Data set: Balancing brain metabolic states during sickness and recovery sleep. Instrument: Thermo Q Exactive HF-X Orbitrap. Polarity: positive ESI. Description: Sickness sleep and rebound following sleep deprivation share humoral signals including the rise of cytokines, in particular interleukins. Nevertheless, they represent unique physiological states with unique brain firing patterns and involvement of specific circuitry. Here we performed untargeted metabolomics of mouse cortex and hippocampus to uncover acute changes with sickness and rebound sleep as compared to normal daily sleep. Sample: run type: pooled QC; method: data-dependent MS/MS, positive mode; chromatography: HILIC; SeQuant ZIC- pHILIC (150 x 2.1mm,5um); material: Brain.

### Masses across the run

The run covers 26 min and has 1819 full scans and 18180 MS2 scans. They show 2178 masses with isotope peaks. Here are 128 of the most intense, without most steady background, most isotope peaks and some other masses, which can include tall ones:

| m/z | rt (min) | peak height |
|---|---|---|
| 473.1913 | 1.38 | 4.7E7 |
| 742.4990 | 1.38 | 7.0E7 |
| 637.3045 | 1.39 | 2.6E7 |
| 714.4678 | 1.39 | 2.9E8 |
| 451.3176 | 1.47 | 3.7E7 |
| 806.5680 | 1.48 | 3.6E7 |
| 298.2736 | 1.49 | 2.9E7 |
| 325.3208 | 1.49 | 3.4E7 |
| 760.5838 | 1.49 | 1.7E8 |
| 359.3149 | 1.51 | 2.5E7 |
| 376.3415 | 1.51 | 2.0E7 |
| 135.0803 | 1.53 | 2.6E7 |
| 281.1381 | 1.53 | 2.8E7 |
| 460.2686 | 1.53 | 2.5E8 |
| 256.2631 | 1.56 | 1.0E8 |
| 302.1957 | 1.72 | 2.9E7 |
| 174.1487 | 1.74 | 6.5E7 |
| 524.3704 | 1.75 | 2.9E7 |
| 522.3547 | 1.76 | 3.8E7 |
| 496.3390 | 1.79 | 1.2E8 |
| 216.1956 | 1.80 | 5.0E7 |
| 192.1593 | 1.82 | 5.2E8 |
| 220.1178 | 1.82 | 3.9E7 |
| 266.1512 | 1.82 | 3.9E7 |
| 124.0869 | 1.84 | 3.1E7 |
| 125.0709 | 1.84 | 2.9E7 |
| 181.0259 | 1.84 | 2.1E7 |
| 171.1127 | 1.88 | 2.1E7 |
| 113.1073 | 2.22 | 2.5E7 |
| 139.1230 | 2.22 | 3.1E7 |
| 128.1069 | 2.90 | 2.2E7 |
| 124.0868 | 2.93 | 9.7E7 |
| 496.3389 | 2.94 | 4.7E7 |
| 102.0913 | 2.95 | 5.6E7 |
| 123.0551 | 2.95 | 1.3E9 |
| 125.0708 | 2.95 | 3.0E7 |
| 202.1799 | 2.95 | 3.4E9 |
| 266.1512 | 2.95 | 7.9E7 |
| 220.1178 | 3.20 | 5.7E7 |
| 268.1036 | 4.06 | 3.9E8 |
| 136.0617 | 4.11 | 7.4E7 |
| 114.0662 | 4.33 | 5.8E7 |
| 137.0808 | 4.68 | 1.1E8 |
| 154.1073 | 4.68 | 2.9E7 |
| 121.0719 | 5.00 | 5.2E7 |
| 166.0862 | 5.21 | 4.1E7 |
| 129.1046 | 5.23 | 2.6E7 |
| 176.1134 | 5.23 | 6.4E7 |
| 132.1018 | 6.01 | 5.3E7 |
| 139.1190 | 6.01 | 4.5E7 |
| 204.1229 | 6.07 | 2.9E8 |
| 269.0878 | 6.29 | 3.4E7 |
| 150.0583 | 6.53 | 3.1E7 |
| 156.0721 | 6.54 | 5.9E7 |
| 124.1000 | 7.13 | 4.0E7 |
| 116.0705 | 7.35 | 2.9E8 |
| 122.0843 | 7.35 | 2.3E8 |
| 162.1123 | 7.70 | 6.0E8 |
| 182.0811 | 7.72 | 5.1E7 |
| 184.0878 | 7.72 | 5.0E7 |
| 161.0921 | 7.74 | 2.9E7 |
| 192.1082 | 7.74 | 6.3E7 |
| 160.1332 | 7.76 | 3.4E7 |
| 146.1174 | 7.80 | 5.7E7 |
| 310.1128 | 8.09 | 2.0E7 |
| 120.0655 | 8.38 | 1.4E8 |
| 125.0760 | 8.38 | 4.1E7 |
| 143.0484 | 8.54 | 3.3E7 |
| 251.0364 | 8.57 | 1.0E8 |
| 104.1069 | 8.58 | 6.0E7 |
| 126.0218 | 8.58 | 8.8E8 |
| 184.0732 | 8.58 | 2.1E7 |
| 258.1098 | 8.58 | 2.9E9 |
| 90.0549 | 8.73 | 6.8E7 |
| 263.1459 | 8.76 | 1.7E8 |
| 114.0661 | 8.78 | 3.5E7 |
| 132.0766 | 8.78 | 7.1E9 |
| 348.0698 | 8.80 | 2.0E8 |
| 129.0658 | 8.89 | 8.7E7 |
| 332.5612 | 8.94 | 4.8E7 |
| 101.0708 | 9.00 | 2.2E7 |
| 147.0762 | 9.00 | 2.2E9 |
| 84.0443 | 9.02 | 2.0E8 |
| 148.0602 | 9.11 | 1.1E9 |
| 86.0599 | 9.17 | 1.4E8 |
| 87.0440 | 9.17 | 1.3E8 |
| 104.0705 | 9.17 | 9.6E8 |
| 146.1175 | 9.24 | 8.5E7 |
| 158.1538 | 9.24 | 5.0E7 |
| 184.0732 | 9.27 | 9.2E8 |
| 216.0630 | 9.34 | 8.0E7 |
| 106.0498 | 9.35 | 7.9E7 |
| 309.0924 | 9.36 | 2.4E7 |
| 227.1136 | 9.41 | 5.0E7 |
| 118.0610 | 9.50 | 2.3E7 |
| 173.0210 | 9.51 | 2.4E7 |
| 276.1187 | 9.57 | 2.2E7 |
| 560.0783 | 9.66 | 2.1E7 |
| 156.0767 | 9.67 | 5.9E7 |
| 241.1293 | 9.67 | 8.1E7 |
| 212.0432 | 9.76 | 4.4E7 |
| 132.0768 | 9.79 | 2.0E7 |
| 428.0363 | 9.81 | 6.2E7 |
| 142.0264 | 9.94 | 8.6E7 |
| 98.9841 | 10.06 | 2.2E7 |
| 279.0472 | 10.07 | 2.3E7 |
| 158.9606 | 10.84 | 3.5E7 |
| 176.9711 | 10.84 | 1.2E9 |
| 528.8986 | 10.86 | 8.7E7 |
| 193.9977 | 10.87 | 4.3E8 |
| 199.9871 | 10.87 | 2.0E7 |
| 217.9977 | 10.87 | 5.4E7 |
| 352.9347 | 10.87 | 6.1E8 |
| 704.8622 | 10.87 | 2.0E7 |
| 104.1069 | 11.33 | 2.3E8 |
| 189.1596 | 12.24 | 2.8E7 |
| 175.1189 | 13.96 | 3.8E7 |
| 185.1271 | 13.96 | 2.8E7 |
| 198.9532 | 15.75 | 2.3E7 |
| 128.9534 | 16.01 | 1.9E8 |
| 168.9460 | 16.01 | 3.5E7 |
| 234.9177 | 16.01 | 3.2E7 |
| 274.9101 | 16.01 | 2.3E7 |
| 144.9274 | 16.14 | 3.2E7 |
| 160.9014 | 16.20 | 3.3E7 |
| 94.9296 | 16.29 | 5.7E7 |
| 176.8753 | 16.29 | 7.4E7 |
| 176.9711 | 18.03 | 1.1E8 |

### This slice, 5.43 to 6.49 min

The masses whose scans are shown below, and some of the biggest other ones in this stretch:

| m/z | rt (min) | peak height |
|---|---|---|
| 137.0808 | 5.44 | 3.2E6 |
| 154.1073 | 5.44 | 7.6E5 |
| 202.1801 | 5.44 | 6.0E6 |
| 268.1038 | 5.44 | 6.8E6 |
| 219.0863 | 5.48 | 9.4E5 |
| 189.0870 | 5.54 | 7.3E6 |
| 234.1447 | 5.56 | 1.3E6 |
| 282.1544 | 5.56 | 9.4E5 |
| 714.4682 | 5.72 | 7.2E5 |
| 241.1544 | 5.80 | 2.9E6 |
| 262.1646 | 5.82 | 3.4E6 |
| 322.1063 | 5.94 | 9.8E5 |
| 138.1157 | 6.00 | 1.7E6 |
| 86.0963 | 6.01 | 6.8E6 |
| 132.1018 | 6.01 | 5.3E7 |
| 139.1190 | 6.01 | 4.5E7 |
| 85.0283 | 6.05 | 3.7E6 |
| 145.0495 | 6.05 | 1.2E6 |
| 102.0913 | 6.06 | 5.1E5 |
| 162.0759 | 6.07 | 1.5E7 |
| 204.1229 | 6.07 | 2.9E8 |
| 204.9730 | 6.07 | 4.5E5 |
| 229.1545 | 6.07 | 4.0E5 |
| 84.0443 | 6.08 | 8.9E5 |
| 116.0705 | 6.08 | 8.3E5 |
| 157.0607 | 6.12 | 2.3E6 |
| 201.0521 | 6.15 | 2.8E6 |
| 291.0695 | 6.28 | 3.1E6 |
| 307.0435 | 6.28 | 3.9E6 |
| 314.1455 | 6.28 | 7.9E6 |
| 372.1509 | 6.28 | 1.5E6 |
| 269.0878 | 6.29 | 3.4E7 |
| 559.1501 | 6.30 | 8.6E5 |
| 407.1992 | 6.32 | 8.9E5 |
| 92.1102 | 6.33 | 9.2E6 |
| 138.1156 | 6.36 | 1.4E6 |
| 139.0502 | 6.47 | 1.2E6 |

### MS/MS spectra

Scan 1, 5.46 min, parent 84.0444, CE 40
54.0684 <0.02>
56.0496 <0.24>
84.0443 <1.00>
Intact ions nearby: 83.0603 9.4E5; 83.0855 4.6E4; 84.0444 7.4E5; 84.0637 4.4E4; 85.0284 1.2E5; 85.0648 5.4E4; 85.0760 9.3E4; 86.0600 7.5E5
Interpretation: C4H6NO+; most likely C4H5NO as [M+H]+. No structure assigned.
Assigned peaks:
56.0496 C3H6N+ loss of CO
84.0443 C4H6NO+ precursor

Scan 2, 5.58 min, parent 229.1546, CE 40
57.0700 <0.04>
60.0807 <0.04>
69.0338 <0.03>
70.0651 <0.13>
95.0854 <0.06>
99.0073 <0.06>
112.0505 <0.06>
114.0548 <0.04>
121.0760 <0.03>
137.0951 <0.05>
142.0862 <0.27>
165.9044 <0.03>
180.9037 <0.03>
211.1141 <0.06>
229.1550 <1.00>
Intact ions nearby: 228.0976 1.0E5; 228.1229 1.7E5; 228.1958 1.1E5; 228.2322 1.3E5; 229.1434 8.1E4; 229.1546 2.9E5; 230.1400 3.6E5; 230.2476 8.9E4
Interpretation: Best ion formula, uncertain: C11H21N2O3+. This spectrum alone may not be enough to confirm it.
Assigned peaks:
57.0700 C4H9+ loss of C7H12N2O3
60.0807 C3H10N+ loss of C8H11NO3
69.0338 C4H5O+ loss of C7H16N2O2
70.0651 C4H8N+ loss of C7H13NO3
95.0854 C7H11+ loss of C4H10N2O3
99.0073 C4H3O3+ loss of C7H18N2
114.0548 C5H8NO2+ loss of C6H13NO
121.0760 C7H9N2+
137.0951 C9H13O+ loss of C2H8N2O2
142.0862 C7H12NO2+ loss of C4H9NO
229.1550 C11H21N2O3+ precursor

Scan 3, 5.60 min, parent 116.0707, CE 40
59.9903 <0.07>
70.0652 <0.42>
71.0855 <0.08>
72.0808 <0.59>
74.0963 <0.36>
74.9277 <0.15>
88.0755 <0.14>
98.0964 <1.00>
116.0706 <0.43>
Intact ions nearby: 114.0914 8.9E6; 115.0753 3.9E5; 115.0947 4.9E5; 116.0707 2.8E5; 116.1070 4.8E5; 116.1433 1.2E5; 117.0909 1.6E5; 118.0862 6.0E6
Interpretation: C5H10NO2+; most likely C5H9NO2 as [M+H]+. No structure assigned. The spectrum may be mixed.

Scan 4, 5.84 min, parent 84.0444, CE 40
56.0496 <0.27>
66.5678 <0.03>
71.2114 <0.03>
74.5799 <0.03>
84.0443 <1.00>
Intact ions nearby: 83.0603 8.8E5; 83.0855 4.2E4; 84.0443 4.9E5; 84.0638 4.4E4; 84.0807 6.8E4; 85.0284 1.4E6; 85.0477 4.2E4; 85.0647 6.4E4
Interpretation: The ion is C4H6NO+. This scan alone may not settle the call.
Assigned peaks:
56.0496 C3H6N+ loss of CO
84.0443 C4H6NO+ precursor
Candidates for C4H5NO [M+H]+, with the chance of each:
3-methylideneazetidin-2-one, C=C1CNC1=O (0.07)
3-ethenylaziridin-2-one, C=CC1NC1=O (0.03)
not listed (0.90)

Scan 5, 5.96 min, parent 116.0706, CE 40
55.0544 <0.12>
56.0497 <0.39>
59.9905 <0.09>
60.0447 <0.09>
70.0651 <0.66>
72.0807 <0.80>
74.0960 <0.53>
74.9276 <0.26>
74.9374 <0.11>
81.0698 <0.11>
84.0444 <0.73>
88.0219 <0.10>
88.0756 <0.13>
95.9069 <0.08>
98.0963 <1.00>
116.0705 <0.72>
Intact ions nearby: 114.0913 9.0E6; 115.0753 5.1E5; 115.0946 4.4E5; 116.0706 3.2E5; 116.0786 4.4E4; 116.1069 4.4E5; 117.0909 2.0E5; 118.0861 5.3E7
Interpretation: The ion is C5H10NO2+. Possibly formed in the source. The spectrum may be mixed.
Assigned peaks:
55.0544 C4H7+ loss of CH3NO2
56.0497 C3H6N+ loss of C2H4O2
60.0447 C2H6NO+ loss of C3H4O
70.0651 C4H8N+ loss of CH2O2
72.0807 C4H10N+ loss of CO2
84.0444 C4H6NO+ loss of CH4O
88.0756 C4H10NO+ loss of CO
116.0705 C5H10NO2+ precursor

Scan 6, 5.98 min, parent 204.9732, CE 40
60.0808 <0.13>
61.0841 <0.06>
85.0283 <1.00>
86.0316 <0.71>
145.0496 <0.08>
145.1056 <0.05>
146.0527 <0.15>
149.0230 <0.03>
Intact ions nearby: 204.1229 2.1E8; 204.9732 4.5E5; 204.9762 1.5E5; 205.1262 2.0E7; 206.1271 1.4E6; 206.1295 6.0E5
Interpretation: No annotation. The spectrum may be mixed.

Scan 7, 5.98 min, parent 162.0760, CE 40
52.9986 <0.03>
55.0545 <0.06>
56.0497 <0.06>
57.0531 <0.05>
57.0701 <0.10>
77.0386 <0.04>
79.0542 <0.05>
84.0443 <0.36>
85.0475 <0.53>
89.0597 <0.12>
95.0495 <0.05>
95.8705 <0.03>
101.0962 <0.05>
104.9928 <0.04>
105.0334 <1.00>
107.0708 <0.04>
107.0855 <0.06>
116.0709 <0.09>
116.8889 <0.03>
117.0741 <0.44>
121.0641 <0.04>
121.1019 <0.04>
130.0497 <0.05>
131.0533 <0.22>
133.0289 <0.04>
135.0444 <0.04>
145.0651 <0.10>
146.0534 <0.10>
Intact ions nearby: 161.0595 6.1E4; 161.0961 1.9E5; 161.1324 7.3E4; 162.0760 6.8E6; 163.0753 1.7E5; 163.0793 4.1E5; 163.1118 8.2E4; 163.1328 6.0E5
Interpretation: The ion is C6H12NO4+. Much of the strong signal is not assigned to this ion.

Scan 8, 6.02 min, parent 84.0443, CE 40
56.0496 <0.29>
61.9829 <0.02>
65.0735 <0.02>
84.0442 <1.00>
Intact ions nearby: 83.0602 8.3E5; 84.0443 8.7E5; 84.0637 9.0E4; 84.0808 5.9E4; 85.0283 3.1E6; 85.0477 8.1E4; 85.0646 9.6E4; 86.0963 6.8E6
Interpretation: The ion is C4H6NO+.
Assigned peaks:
56.0496 C3H6N+ loss of CO
84.0442 C4H6NO+ precursor
Candidates for C4H5NO [M+H]+, with the chance of each:
3-methylideneazetidin-2-one, C=C1CNC1=O (0.08)
3-ethenylaziridin-2-one, C=CC1NC1=O (0.03)
not listed (0.89)

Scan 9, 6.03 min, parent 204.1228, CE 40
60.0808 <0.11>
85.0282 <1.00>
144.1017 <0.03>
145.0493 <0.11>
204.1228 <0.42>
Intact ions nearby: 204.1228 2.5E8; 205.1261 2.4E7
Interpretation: The ion is C9H18NO4+.
Assigned peaks:
60.0808 C3H10N+ loss of C6H8O4
85.0282 C4H5O2+ loss of C5H13NO2
145.0493 C6H9O4+ loss of C3H9N
204.1228 C9H18NO4+ precursor

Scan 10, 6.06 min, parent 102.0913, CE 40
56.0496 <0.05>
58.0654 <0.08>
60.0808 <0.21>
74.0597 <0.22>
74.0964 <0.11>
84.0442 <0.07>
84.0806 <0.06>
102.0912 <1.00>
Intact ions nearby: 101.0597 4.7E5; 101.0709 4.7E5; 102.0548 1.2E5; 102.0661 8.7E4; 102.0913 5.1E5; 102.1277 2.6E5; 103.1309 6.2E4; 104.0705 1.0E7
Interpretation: The ion is C5H12NO+.
Assigned peaks:
56.0496 C3H6N+ loss of C2H6O
58.0654 C3H8N+ loss of C2H4O
60.0808 C3H10N+ loss of C2H2O
74.0597 C3H8NO+ loss of C2H4
74.0964 C4H12N+ loss of CO
84.0806 C5H10N+ loss of H2O
102.0912 C5H12NO+ precursor

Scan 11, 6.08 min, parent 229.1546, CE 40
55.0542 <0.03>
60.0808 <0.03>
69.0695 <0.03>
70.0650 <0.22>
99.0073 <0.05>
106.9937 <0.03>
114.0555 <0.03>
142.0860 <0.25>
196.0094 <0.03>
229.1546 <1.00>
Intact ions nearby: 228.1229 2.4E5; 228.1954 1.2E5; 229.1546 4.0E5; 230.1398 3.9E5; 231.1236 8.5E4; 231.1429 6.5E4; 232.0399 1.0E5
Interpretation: The ion is C11H21N2O3+.
Assigned peaks:
55.0542 C4H7+ loss of C7H14N2O3
60.0808 C3H10N+ loss of C8H11NO3
69.0695 C5H9+ loss of C6H12N2O3
70.0650 C4H8N+ loss of C7H13NO3
99.0073 C4H3O3+ loss of C7H18N2
114.0555 C5H8NO2+ loss of C6H13NO
142.0860 C7H12NO2+ loss of C4H9NO
229.1546 C11H21N2O3+ precursor
Candidates, with the chance of each:
Tmap, CC(C(=O)N1CCCC1C(=O)[O-])[N+](C)(C)C as [M]+ (0.10)
C[N+](C)(C)CCC(=O)N1CCCC1C(=O)O as [M]+ (in silico) (0.03)
not listed (0.87)

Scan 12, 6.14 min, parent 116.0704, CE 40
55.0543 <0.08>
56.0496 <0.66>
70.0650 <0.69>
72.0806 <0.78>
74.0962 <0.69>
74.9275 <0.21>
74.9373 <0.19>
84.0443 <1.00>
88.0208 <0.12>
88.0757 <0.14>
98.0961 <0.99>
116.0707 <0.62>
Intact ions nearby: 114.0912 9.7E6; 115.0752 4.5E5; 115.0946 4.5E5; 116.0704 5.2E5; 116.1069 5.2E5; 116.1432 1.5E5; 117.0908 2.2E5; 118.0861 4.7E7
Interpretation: The ion is C5H10NO2+. Possibly formed in the source.
Assigned peaks:
55.0543 C4H7+ loss of CH3NO2
56.0496 C3H6N+ loss of C2H4O2
70.0650 C4H8N+ loss of CH2O2
72.0806 C4H10N+ loss of CO2
84.0443 C4H6NO+ loss of CH4O
88.0757 C4H10NO+ loss of CO
116.0707 C5H10NO2+ precursor

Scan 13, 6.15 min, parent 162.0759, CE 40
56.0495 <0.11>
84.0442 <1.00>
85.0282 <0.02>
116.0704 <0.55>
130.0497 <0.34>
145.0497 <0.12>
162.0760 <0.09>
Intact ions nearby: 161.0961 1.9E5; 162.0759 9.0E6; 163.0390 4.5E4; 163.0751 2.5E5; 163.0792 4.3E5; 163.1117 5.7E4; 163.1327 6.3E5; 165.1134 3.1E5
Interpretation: Level 2: Glutamic acid gamma methyl ester | C6H11NO4 | [M+H]+ | COC(=O)CCC(N)C(=O)O.
Assigned peaks:
56.0495 C3H6N+ loss of C3H6O4
84.0442 C4H6NO+ loss of C2H6O3
85.0282 C4H5O2+ loss of C2H7NO2
116.0704 C5H10NO2+ loss of CH2O2
130.0497 C5H8NO3+ loss of CH4O
145.0497 C6H9O4+ loss of NH3
162.0760 C6H12NO4+ precursor

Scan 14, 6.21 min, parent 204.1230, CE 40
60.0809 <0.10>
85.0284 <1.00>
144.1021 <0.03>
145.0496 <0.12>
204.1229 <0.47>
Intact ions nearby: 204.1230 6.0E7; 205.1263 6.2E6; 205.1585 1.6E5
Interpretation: The ion is C9H18NO4+. Likely class: Carboxylic acids and derivatives.
Assigned peaks:
60.0809 C3H10N+ loss of C6H8O4
85.0284 C4H5O2+ loss of C5H13NO2
145.0496 C6H9O4+ loss of C3H9N
204.1229 C9H18NO4+ precursor

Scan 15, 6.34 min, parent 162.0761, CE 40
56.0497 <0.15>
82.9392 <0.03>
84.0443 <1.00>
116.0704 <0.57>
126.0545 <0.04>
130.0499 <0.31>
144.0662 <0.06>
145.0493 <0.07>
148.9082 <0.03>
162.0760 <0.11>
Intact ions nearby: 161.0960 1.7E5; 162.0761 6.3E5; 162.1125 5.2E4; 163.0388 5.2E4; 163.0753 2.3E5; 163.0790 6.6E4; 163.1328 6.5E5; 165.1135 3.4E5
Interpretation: [M+H]+, C6H11NO4, C(N)(CCC(=O)OC)C(=O)O, Glutamic acid gamma methyl ester [level 2].
Assigned peaks:
56.0497 C3H6N+ loss of C3H6O4
84.0443 C4H6NO+ loss of C2H6O3
116.0704 C5H10NO2+ loss of CH2O2
130.0499 C5H8NO3+ loss of CH4O
144.0662 C6H10NO3+ loss of H2O
145.0493 C6H9O4+ loss of NH3
162.0760 C6H12NO4+ precursor

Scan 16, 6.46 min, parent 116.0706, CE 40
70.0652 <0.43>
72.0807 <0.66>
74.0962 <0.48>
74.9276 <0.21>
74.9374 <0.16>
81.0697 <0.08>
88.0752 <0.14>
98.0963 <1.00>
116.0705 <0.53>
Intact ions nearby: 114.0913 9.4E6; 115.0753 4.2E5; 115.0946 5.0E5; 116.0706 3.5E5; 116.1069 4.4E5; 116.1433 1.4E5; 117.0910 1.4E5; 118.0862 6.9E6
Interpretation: C5H10NO2+; most likely C5H9NO2 as [M+H]+. No structure assigned. The spectrum may be mixed.

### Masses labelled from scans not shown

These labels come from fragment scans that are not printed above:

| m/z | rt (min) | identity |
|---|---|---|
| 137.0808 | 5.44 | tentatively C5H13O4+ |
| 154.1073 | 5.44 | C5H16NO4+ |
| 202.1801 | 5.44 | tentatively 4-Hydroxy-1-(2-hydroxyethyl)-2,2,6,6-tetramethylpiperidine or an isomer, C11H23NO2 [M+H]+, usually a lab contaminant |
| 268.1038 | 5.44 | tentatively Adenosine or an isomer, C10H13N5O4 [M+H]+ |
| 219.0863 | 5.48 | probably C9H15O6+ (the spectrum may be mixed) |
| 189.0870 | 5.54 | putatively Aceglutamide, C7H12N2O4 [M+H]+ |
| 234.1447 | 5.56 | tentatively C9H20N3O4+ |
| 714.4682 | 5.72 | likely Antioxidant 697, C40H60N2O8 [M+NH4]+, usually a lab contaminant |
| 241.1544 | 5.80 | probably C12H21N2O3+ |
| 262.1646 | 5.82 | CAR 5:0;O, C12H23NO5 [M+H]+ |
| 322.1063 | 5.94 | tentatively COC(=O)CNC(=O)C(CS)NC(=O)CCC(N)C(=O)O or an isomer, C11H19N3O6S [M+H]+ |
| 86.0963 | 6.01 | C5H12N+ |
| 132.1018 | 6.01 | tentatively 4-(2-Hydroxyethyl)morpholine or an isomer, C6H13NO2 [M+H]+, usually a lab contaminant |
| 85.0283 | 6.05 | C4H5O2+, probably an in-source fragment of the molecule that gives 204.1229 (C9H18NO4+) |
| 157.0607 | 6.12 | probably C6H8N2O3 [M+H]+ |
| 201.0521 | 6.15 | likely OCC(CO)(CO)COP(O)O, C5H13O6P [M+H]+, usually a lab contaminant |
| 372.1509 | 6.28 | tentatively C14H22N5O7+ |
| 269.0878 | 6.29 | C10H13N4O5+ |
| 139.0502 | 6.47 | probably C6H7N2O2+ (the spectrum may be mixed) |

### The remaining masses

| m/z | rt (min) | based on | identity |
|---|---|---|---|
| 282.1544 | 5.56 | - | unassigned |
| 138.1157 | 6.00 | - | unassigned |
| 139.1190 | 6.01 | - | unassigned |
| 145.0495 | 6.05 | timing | probably [M+H-NH3]+ of the molecule that gives 162.0759 (putatively Glutamic acid gamma methyl ester) |
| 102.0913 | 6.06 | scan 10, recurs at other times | C5H12NO+ (perhaps background, or a peak's tail) |
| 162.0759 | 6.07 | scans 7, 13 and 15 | putatively Glutamic acid gamma methyl ester, C6H11NO4 [M+H]+ |
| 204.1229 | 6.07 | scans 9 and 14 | C9H18NO4+ |
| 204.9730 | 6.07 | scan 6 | unassigned |
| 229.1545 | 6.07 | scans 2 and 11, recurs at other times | tentatively C11H21N2O3+ (perhaps background, or a peak's tail) |
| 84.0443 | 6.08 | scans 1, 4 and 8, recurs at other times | probably C4H5NO [M+H]+ (perhaps background, or a peak's tail) |
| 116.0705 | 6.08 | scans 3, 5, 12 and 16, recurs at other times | probably C5H9NO2 [M+H]+ (the spectrum may be mixed) (perhaps background, or a peak's tail) |
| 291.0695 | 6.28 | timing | probably [M+Na]+ of the molecule that gives 269.0878 (C10H12N4O5) |
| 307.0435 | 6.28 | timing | probably [M+K]+ of the molecule that gives 269.0878 (C10H12N4O5) |
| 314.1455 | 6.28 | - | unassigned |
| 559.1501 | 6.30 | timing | probably [2M+Na]+ of the molecule that gives 269.0878 (C10H12N4O5) |
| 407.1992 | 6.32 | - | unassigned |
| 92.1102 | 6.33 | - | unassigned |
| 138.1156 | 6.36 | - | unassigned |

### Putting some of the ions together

- At 6.07 min, 2 masses probably come from one molecule, putatively Glutamic acid gamma methyl ester (C6H11NO4): 162.0759 [M+H]+ and 145.0495 [M+H-NH3]+.
- At 6.29 min, 4 masses probably come from one molecule, C10H12N4O5: 269.0878 [M+H]+, 291.0695 [M+Na]+, 307.0435 [M+K]+ and 559.1501 [2M+Na]+.